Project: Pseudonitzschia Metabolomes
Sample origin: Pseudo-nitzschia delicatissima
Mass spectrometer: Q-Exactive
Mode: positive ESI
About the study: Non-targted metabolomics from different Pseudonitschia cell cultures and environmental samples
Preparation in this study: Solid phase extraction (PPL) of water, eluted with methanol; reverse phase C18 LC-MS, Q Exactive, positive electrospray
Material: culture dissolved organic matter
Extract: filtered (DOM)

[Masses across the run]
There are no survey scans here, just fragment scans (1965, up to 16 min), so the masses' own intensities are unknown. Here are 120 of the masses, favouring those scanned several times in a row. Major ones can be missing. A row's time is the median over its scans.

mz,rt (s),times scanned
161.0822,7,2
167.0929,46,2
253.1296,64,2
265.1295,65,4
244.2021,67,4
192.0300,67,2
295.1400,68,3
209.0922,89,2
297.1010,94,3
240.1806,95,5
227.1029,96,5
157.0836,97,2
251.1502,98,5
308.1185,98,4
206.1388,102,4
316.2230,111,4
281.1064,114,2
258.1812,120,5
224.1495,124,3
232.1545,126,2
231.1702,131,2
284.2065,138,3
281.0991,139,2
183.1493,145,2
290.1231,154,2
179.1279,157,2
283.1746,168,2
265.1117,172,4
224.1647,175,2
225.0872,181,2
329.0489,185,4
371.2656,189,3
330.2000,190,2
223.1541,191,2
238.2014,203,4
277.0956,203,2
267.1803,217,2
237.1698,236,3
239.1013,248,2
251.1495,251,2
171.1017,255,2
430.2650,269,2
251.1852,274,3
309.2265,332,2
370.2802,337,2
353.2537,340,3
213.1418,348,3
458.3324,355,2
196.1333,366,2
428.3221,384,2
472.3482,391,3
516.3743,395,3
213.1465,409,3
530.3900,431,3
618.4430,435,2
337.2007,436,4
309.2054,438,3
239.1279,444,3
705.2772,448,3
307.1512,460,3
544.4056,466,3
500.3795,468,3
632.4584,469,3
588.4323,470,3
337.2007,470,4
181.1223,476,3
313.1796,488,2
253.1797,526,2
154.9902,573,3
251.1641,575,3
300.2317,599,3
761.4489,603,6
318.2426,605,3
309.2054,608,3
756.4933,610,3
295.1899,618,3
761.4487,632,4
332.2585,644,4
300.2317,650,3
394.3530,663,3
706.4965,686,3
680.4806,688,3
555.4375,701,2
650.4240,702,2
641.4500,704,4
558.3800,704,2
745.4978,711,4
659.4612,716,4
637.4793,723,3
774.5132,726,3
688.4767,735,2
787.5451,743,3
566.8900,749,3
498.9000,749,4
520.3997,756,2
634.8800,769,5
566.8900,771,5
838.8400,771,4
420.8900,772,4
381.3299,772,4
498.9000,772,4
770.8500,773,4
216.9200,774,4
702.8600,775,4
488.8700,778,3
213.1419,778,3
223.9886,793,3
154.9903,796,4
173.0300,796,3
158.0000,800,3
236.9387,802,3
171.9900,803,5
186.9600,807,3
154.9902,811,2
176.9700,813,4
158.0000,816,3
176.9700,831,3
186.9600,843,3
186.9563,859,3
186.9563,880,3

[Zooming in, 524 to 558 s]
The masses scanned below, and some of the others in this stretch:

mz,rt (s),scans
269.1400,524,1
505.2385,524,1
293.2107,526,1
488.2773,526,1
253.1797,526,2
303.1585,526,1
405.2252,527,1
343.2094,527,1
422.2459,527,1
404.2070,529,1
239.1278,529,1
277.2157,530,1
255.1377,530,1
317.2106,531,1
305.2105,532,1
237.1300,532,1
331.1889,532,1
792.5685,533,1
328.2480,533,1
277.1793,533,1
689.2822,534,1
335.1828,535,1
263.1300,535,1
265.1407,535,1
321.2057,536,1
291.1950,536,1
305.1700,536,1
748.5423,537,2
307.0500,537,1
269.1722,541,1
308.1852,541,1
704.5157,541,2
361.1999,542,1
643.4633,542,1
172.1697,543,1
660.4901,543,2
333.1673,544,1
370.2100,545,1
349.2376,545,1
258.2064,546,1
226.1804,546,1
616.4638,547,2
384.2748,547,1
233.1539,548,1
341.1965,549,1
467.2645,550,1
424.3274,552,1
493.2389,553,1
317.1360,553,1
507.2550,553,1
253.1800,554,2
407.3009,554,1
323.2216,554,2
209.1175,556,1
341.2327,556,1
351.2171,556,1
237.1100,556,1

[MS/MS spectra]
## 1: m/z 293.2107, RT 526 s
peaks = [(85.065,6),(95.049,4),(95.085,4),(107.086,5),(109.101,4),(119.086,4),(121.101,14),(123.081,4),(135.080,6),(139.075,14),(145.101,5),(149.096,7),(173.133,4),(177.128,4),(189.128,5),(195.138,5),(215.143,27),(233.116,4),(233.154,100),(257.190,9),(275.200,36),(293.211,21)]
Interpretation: Ion formula C18H29O3+; adduct and structure open.
Fragment ions: 293.211 = C18H29O3+ (precursor); 275.200 = C18H27O2+ (H2O lost); 257.190 = C18H25O+ (2 H2O lost); 233.154 = C15H21O2+ (C3H8O lost); 215.143 = C15H19O+; 195.138 = C12H19O2+ (C6H10O lost); 189.128 = C13H17O+; 177.128 = C12H17O+; 149.096 = C10H13O+; 145.101 = C11H13+; 139.075 = C8H11O2+; 135.080 = C9H11O+; 121.101 = C9H13+; 109.101 = C8H13+; 107.086 = C8H11+; 95.085 = C7H11+; 95.049 = C6H7O+; 85.065 = C5H9O+

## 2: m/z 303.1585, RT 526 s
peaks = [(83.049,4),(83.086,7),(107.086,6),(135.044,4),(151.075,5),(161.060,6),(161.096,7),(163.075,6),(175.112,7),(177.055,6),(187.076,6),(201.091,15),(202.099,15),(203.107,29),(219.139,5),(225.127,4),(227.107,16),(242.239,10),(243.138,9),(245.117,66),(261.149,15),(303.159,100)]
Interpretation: Ion formula C18H23O4+; adduct and structure open.
Fragment ions: 303.159 = C18H23O4+ (precursor); 261.149 = C16H21O3+ (C2H2O lost); 245.117 = C15H17O3+ (C3H6O lost); 243.138 = C16H19O2+ (C2H4O2 lost); 227.107 = C15H15O2+ (C3H8O2 lost); 225.127 = C16H17O+ (C2H6O3 lost); 219.139 = C14H19O2+ (C4H4O2 lost); 203.107 = C13H15O2+; 202.099 = C13H14O2+•; 201.091 = C13H13O2+; 187.076 = C12H11O2+; 177.055 = C10H9O3+; 175.112 = C12H15O+; 163.075 = C10H11O2+; 161.096 = C11H13O+; 161.060 = C10H9O2+; 151.075 = C9H11O2+; 135.044 = C8H7O2+; 107.086 = C8H11+; 83.086 = C6H11+; 83.049 = C5H7O+

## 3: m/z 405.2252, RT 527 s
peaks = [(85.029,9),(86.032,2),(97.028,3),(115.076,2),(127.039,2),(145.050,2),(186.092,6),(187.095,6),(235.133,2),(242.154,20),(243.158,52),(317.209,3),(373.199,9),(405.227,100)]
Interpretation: Tentative composition C21H34NaO6+. A better scan would help confirm this.
Fragment ions: 405.227 = C21H34NaO6+ (precursor); 373.199 = C20H30NaO5+ (CH4O lost); 317.209 = C18H30NaO3+ (C3H4O3 lost); 243.158 = C11H24NaO4+; 235.133 = C14H19O3+; 187.095 = C7H16NaO4+; 97.028 = C5H5O2+; 85.029 = C4H5O2+

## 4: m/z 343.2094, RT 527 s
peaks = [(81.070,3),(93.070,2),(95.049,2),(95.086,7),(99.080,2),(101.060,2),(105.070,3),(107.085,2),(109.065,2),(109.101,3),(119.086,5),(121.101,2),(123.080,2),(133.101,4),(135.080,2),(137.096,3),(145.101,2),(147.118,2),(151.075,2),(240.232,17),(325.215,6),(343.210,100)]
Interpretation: Likely formula C16H32O6 ([M+Na]+, ion C16H32NaO6+). Likely class: Fatty Acyls. This ion alone may not settle the call.
Fragment ions: 343.210 = C16H32NaO6+ (precursor); 151.075 = C9H11O2+; 147.118 = C11H15+; 145.101 = C11H13+; 137.096 = C9H13O+; 135.080 = C9H11O+; 133.101 = C10H13+; 123.080 = C8H11O+; 121.101 = C9H13+; 119.086 = C9H11+; 109.101 = C8H13+; 109.065 = C7H9O+; 107.085 = C8H11+; 105.070 = C8H9+; 101.060 = C5H9O2+; 99.080 = C6H11O+; 95.086 = C7H11+; 95.049 = C6H7O+; 93.070 = C7H9+; 81.070 = C6H9+

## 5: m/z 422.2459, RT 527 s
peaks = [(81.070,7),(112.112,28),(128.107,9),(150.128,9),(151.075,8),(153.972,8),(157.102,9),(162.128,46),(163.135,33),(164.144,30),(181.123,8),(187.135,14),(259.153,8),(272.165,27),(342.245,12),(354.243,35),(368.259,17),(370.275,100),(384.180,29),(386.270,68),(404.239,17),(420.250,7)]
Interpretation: Losses from the precursor: HCl to 386.270. Low-mass fragments fit 164.144 C11H18N+, 162.128 C11H16N+, 157.102 C12H13+, 150.128 C10H16N+, 128.107 C7H14NO+, 112.112 C7H14N+, 81.070 C6H9+. Tentative formulas, best first: C24H37ClNO3+, score 0.15.

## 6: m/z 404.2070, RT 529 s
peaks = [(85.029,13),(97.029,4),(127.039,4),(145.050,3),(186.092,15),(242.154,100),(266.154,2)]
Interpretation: Tentative composition C22H30NO6+.
Fragment ions: 242.154 = C16H20NO+; 186.092 = C12H12NO+; 127.039 = C6H7O3+; 97.029 = C5H5O2+; 85.029 = C4H5O2+

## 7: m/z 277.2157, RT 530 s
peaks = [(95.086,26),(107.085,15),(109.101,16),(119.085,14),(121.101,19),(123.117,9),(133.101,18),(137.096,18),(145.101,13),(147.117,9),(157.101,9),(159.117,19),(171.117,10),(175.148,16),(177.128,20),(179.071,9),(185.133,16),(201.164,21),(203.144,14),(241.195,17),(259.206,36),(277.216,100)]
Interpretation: Ion formula C18H29O2+; adduct and structure open.
Fragment ions: 277.216 = C18H29O2+ (precursor); 259.206 = C18H27O+ (H2O lost); 241.195 = C18H25+ (2 H2O lost); 203.144 = C14H19O+ (C4H10O lost); 201.164 = C15H21+ (C3H8O2 lost); 177.128 = C12H17O+; 175.148 = C13H19+; 159.117 = C12H15+; 147.117 = C11H15+; 145.101 = C11H13+; 137.096 = C9H13O+; 133.101 = C10H13+; 123.117 = C9H15+; 121.101 = C9H13+; 119.085 = C9H11+; 109.101 = C8H13+; 107.085 = C8H11+; 95.086 = C7H11+

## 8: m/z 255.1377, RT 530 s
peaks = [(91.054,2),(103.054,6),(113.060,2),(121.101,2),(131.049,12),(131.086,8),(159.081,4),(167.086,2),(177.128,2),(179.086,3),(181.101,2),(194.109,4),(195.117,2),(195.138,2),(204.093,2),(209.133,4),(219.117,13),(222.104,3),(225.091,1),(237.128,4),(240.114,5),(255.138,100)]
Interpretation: Ion formula C17H19O2+; adduct and structure open.
Fragment ions: 255.138 = C17H19O2+ (precursor); 240.114 = C16H16O2+•; 237.128 = C17H17O+ (H2O lost); 225.091 = C15H13O2+ (C2H6 lost); 222.104 = C16H14O+•; 219.117 = C17H15+ (2 H2O lost); 209.133 = C16H17+ (CH2O2 lost); 204.093 = C16H12+•; 195.117 = C15H15+ (C2H4O2 lost); 194.109 = C15H14+•; 181.101 = C14H13+ (C3H6O2 lost); 179.086 = C14H11+ (C3H8O2 lost); 167.086 = C13H11+ (C4H8O2 lost); 159.081 = C11H11O+ (C6H8O lost); 131.086 = C10H11+; 131.049 = C9H7O+; 121.101 = C9H13+; 113.060 = C6H9O2+; 103.054 = C8H7+; 91.054 = C7H7+

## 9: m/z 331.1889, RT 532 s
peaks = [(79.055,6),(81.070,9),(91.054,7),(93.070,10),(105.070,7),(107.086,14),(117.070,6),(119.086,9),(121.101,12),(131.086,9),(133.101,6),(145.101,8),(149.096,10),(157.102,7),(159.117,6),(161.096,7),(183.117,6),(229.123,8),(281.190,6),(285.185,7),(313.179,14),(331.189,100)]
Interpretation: Ion formula C20H27O4+; adduct and structure open. A better scan would help confirm this.
Fragment ions: 331.189 = C20H27O4+ (precursor); 285.185 = C19H25O2+ (CH2O2 lost); 229.123 = C15H17O2+; 183.117 = C14H15+; 161.096 = C11H13O+; 159.117 = C12H15+; 157.102 = C12H13+; 149.096 = C10H13O+; 145.101 = C11H13+; 133.101 = C10H13+; 131.086 = C10H11+; 121.101 = C9H13+; 119.086 = C9H11+; 117.070 = C9H9+; 107.086 = C8H11+; 105.070 = C8H9+; 93.070 = C7H9+; 91.054 = C7H7+; 81.070 = C6H9+; 79.055 = C6H7+

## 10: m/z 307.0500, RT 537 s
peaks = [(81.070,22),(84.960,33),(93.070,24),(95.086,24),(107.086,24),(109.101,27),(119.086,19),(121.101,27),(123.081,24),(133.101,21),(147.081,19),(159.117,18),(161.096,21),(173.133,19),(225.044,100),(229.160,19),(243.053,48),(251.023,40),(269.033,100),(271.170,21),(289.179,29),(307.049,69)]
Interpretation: Reads as metal adduct ion. A better scan would help confirm this.

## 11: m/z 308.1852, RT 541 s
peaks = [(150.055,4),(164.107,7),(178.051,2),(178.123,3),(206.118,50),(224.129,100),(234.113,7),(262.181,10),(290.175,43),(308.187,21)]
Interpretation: Likely formula C17H25NO4 ([M+H]+, ion C17H26NO4+).
Fragment ions: 308.187 = C17H26NO4+ (precursor); 290.175 = C17H24NO3+ (H2O lost); 262.181 = C16H24NO2+ (CH2O2 lost); 234.113 = C13H16NO3+ (C4H10O lost); 224.129 = C12H18NO3+ (C5H8O lost); 206.118 = C12H16NO2+; 164.107 = C10H14NO+

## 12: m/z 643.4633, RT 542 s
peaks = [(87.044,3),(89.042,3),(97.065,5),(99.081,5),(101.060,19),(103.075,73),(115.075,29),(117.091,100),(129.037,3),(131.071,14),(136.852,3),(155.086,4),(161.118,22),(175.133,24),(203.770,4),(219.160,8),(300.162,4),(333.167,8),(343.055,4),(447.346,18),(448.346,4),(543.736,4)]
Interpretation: Likely formula C32H66O12 ([M+H]+, ion C32H67O12+).
Fragment ions: 219.160 = C11H23O4+; 175.133 = C9H19O3+; 161.118 = C8H17O3+; 131.071 = C6H11O3+; 117.091 = C6H13O2+; 115.075 = C6H11O2+; 103.075 = C5H11O2+; 101.060 = C5H9O2+; 99.081 = C6H11O+; 97.065 = C6H9O+
Possible structures for C32H66O12 [M+H]+ (probability): 10% CCOCC(O)COC(C)COC(C)COC(C)COC(C)COC(C)COC(C)COC(C)COC(C)COC(C)CO; 9% CC(O)COC(C)COC(C)COC(C)COC(C)COC(C)COC(C)COC(C)COC(C)COC(C)COCCO (in silico); 5% CC(CO)OCC(C)OCC(C)OCC(C)OCC(C)OCC(C)OCC(C)OCC(C)OCC(C)OCC(C)OCCO (in silico); 76% none of these

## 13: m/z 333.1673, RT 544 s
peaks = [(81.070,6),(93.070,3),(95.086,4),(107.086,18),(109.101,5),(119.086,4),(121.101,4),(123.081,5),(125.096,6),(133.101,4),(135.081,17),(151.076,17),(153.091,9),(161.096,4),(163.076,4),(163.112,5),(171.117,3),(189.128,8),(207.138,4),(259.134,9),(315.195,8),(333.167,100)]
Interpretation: Likely formula C17H26O5 ([M+Na]+, ion C17H26NaO5+). This ion alone may not settle the call.
Fragment ions: 333.167 = C17H26NaO5+ (precursor); 259.134 = C16H19O3+; 207.138 = C13H19O2+; 189.128 = C13H17O+; 171.117 = C13H15+; 163.112 = C11H15O+; 163.076 = C10H11O2+; 161.096 = C11H13O+; 153.091 = C9H13O2+; 151.076 = C9H11O2+; 135.081 = C9H11O+; 133.101 = C10H13+; 125.096 = C8H13O+; 123.081 = C8H11O+; 121.101 = C9H13+; 119.086 = C9H11+; 109.101 = C8H13+; 107.086 = C8H11+; 95.086 = C7H11+; 93.070 = C7H9+; 81.070 = C6H9+

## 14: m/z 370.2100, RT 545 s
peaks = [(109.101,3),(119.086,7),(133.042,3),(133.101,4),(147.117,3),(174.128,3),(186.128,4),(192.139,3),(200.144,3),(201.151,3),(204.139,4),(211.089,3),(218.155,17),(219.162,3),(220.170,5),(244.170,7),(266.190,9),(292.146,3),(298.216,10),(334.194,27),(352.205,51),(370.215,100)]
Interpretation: Low-mass fragments fit 174.128 C12H16N+, 147.117 C11H15+, 133.101 C10H13+, 119.086 C9H11+, 109.101 C8H13+.

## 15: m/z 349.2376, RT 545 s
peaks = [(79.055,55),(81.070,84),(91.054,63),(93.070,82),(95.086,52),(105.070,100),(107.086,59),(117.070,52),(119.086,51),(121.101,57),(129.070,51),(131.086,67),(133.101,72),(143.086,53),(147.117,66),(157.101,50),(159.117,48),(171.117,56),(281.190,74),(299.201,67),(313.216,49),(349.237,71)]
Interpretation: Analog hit: terpestacin | CC1=CCC2(C)C(=O)C(=O)C(=C(C)CO)C2CCC(C)C(O)CCC(C)=CCC1 | [M+H]+ | delta -54.0470 | -C4H6. Likely C21H32O4, observed as [M+H]+. The formula is firmer than the structure.
Fragment ions: 349.237 = C21H33O4+ (precursor); 313.216 = C21H29O2+ (2 H2O lost); 171.117 = C13H15+; 159.117 = C12H15+; 157.101 = C12H13+; 147.117 = C11H15+; 143.086 = C11H11+; 133.101 = C10H13+; 131.086 = C10H11+; 129.070 = C10H9+; 121.101 = C9H13+; 119.086 = C9H11+; 117.070 = C9H9+; 107.086 = C8H11+; 105.070 = C8H9+; 95.086 = C7H11+; 93.070 = C7H9+; 91.054 = C7H7+; 81.070 = C6H9+; 79.055 = C6H7+

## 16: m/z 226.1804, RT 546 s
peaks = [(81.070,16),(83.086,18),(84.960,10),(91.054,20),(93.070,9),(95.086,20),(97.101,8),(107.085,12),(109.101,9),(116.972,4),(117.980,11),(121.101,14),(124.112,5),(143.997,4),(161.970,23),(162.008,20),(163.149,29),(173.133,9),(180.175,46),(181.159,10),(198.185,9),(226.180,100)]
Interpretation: Ion formula C13H24NO2+; adduct and structure open.
Fragment ions: 226.180 = C13H24NO2+ (precursor); 198.185 = C12H24NO+ (CO lost); 181.159 = C12H21O+ (CH3NO lost); 180.175 = C12H22N+ (CH2O2 lost); 173.133 = C13H17+ (2 H2O + NH3 lost); 163.149 = C12H19+ (CH5NO2 lost); 124.112 = C8H14N+; 121.101 = C9H13+; 109.101 = C8H13+; 107.085 = C8H11+; 97.101 = C7H13+; 95.086 = C7H11+; 93.070 = C7H9+; 91.054 = C7H7+; 83.086 = C6H11+; 81.070 = C6H9+

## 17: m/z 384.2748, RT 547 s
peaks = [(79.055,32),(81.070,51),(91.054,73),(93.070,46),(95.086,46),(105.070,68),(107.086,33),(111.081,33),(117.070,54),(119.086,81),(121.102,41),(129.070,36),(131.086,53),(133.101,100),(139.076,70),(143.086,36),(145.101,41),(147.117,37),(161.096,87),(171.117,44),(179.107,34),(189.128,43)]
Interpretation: Ion formula C21H38NO5+; adduct and structure open.
Fragment ions: 189.128 = C13H17O+; 179.107 = C11H15O2+; 171.117 = C13H15+; 161.096 = C11H13O+; 147.117 = C11H15+; 145.101 = C11H13+; 143.086 = C11H11+; 139.076 = C8H11O2+; 133.101 = C10H13+; 131.086 = C10H11+; 129.070 = C10H9+; 121.102 = C9H13+; 119.086 = C9H11+; 117.070 = C9H9+; 111.081 = C7H11O+; 107.086 = C8H11+; 105.070 = C8H9+; 95.086 = C7H11+; 93.070 = C7H9+; 91.054 = C7H7+; 81.070 = C6H9+; 79.055 = C6H7+

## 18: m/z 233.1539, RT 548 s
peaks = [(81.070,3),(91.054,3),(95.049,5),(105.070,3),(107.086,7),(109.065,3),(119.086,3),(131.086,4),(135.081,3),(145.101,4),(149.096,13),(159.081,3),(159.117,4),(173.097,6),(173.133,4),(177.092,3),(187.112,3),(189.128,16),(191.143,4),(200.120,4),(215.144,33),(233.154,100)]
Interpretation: Ion formula C15H21O2+; adduct and structure open.
Fragment ions: 233.154 = C15H21O2+ (precursor); 215.144 = C15H19O+ (H2O lost); 200.120 = C14H16O+•; 191.143 = C13H19O+ (C2H2O lost); 189.128 = C13H17O+ (C2H4O lost); 187.112 = C13H15O+ (C2H6O lost); 177.092 = C11H13O2+ (C4H8 lost); 173.133 = C13H17+ (C2H4O2 lost); 173.097 = C12H13O+ (C3H8O lost); 159.117 = C12H15+ (C3H6O2 lost); 159.081 = C11H11O+ (C4H10O lost); 149.096 = C10H13O+ (C5H8O lost); 145.101 = C11H13+ (C4H8O2 lost); 135.081 = C9H11O+ (C6H10O lost); 131.086 = C10H11+; 119.086 = C9H11+; 109.065 = C7H9O+; 107.086 = C8H11+; 105.070 = C8H9+; 95.049 = C6H7O+; 91.054 = C7H7+; 81.070 = C6H9+

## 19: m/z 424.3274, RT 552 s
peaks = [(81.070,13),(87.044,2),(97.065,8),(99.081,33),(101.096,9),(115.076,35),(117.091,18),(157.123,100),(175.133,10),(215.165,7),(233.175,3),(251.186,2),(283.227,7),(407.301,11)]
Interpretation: [M+NH4]+ of C21H42O7; best candidate, uncertain: C=CCOCC(C)OCC(C)OCC(C)OCC(C)OCC(C)OCC(C)O. Likely class: Organooxygen compounds.
Fragment ions: 407.301 = C21H43O7+ (NH3 lost); 215.165 = C12H23O3+; 175.133 = C9H19O3+; 157.123 = C9H17O2+; 117.091 = C6H13O2+; 115.076 = C6H11O2+; 101.096 = C6H13O+; 99.081 = C6H11O+; 97.065 = C6H9O+; 81.070 = C6H9+
Possible structures for C21H42O7 [M+NH4]+ (probability): 63% C=CCOCC(C)OCC(C)OCC(C)OCC(C)OCC(C)OCC(C)O; 37% none of these

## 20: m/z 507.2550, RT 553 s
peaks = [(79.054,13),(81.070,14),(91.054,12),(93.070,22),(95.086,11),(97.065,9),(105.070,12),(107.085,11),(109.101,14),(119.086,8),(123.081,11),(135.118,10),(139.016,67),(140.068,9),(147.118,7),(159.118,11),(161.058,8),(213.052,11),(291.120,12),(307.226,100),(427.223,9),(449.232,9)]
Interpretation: Low-mass fragments fit 135.118 C10H15+, 123.081 C8H11O+, 119.086 C9H11+, 109.101 C8H13+, 107.085 C8H11+, 105.070 C8H9+, 97.065 C6H9O+, 95.086 C7H11+, 93.070 C7H9+, 91.054 C7H7+, 81.070 C6H9+, 79.054 C6H7+.

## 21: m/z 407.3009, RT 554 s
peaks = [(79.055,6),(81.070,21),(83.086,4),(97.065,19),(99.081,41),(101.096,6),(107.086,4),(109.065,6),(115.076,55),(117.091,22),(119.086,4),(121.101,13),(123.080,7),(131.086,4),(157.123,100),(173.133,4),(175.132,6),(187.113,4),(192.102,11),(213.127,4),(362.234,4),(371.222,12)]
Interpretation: Elutes with scan 19, and together they fit one molecule, C21H42O7, as [M+NH4]+ there and [M+H]+ here. The ion is then C21H43O7+.
Fragment ions: 175.132 = C9H19O3+; 157.123 = C9H17O2+; 131.086 = C10H11+; 123.080 = C8H11O+; 121.101 = C9H13+; 119.086 = C9H11+; 117.091 = C6H13O2+; 115.076 = C6H11O2+; 109.065 = C7H9O+; 107.086 = C8H11+; 101.096 = C6H13O+; 99.081 = C6H11O+; 97.065 = C6H9O+; 83.086 = C6H11+; 81.070 = C6H9+; 79.055 = C6H7+

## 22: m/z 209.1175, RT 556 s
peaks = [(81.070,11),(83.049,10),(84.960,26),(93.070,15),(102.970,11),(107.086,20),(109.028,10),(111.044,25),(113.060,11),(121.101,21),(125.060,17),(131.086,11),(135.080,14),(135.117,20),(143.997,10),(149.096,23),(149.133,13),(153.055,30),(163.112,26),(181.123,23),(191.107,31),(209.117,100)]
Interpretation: Ion formula C12H17O3+; adduct and structure open.
Fragment ions: 209.117 = C12H17O3+ (precursor); 191.107 = C12H15O2+ (H2O lost); 181.123 = C11H17O2+ (CO lost); 163.112 = C11H15O+ (CH2O2 lost); 153.055 = C8H9O3+ (C4H8 lost); 149.096 = C10H13O+ (C2H4O2 lost); 135.117 = C10H15+ (C2H2O3 lost); 135.080 = C9H11O+ (C3H6O2 lost); 131.086 = C10H11+ (C2H6O3 lost); 125.060 = C7H9O2+ (C5H8O lost); 121.101 = C9H13+ (C3H4O3 lost); 113.060 = C6H9O2+ (C6H8O lost); 111.044 = C6H7O2+ (C6H10O lost); 109.028 = C6H5O2+; 107.086 = C8H11+; 93.070 = C7H9+; 83.049 = C5H7O+; 81.070 = C6H9+

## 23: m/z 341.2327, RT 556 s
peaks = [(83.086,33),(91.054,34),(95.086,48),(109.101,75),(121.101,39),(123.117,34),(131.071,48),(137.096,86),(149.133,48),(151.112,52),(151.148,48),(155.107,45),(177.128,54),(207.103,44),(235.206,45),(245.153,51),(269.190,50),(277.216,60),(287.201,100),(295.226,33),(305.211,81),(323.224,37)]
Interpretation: Ion formula C19H33O5+; adduct and structure open.
Fragment ions: 305.211 = C19H29O3+ (2 H2O lost); 287.201 = C19H27O2+ (3 H2O lost); 277.216 = C18H29O2+ (CH2O2 + H2O lost); 269.190 = C19H25O+; 245.153 = C16H21O2+; 235.206 = C16H27O+; 177.128 = C12H17O+; 155.107 = C9H15O2+; 151.148 = C11H19+; 151.112 = C10H15O+; 149.133 = C11H17+; 137.096 = C9H13O+; 131.071 = C6H11O3+; 123.117 = C9H15+; 121.101 = C9H13+; 109.101 = C8H13+; 95.086 = C7H11+; 91.054 = C7H7+; 83.086 = C6H11+

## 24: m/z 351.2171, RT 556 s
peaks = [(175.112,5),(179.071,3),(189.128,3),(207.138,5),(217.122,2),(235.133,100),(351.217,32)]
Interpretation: Likely formula C20H30O5 ([M+H]+, ion C20H31O5+).
Fragment ions: 351.217 = C20H31O5+ (precursor); 235.133 = C14H19O3+; 207.138 = C13H19O2+; 175.112 = C12H15O+

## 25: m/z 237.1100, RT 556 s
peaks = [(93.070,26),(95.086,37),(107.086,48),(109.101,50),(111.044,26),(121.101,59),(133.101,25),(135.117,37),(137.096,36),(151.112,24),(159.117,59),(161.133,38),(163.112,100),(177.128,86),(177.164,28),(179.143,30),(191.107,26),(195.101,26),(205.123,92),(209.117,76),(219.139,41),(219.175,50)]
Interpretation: Tentative composition C11H18NaO4+. The call may need more than this one scan.
Fragment ions: 195.101 = C11H15O3+; 163.112 = C11H15O+; 151.112 = C10H15O+ (CH3NaO3 lost); 137.096 = C9H13O+; 135.117 = C10H15+; 133.101 = C10H13+; 121.101 = C9H13+; 111.044 = C6H7O2+; 109.101 = C8H13+; 107.086 = C8H11+; 95.086 = C7H11+; 93.070 = C7H9+

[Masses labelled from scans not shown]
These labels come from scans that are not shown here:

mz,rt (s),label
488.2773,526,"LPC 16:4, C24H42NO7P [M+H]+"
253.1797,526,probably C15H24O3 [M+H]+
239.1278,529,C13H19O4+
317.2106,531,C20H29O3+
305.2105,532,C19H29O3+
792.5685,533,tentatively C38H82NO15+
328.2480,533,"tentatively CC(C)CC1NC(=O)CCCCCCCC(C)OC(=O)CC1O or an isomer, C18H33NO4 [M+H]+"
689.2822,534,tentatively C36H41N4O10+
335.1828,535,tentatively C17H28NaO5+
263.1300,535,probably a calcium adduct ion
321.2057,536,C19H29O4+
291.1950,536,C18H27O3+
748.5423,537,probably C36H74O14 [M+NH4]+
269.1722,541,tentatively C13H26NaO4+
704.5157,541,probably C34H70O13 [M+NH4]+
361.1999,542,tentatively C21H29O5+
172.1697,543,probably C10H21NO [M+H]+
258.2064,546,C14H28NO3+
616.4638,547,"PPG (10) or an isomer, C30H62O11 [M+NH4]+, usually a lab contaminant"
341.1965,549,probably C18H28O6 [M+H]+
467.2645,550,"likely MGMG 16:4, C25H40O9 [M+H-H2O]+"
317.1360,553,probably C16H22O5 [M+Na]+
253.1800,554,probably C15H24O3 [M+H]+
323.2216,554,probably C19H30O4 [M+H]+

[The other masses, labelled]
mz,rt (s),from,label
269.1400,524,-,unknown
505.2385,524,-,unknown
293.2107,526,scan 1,C18H29O3+
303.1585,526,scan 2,C18H23O4+
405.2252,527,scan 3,tentatively C21H34NaO6+
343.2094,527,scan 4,probably C16H32O6 [M+Na]+
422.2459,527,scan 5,unknown
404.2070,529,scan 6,tentatively C22H30NO6+
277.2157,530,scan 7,C18H29O2+
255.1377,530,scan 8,C17H19O2+
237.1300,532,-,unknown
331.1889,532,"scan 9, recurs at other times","probably C20H27O4+ (perhaps background, or a peak's tail)"
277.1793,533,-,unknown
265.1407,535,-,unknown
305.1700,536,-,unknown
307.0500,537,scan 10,probably a metal adduct ion
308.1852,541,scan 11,probably C17H25NO4 [M+H]+
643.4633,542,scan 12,probably C32H66O12 [M+H]+
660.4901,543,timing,probably [M+NH4]+ of the molecule that gives 643.4633 (C32H66O12)
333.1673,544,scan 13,probably C17H26O5 [M+Na]+
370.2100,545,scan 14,unknown
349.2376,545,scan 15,probably C21H32O4 [M+H]+
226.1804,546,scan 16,C13H24NO2+
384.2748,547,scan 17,C21H38NO5+
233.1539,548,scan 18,C15H21O2+
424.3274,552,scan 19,"tentatively C=CCOCC(C)OCC(C)OCC(C)OCC(C)OCC(C)OCC(C)O, C21H42O7 [M+NH4]+, usually a lab contaminant"
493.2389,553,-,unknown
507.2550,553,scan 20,unknown
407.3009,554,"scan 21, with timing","probably [M+H]+ of the molecule that gives 424.3274 (tentatively C=CCOCC(C)OCC(C)OCC(C)OCC(C)OCC(C)OCC(C)O), usually a lab contaminant"
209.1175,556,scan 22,C12H17O3+
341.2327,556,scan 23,C19H33O5+
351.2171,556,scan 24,probably C20H30O5 [M+H]+
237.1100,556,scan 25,tentatively C11H18NaO4+

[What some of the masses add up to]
- At 542 s, 2 masses probably come from one molecule, C32H66O12: 643.4633 [M+H]+ and 660.4901 [M+NH4]+.
- At 552 s, 2 masses probably come from one molecule, tentatively C=CCOCC(C)OCC(C)OCC(C)OCC(C)OCC(C)OCC(C)O (C21H42O7), usually a lab contaminant: 424.3274 [M+NH4]+ and 407.3009 [M+H]+.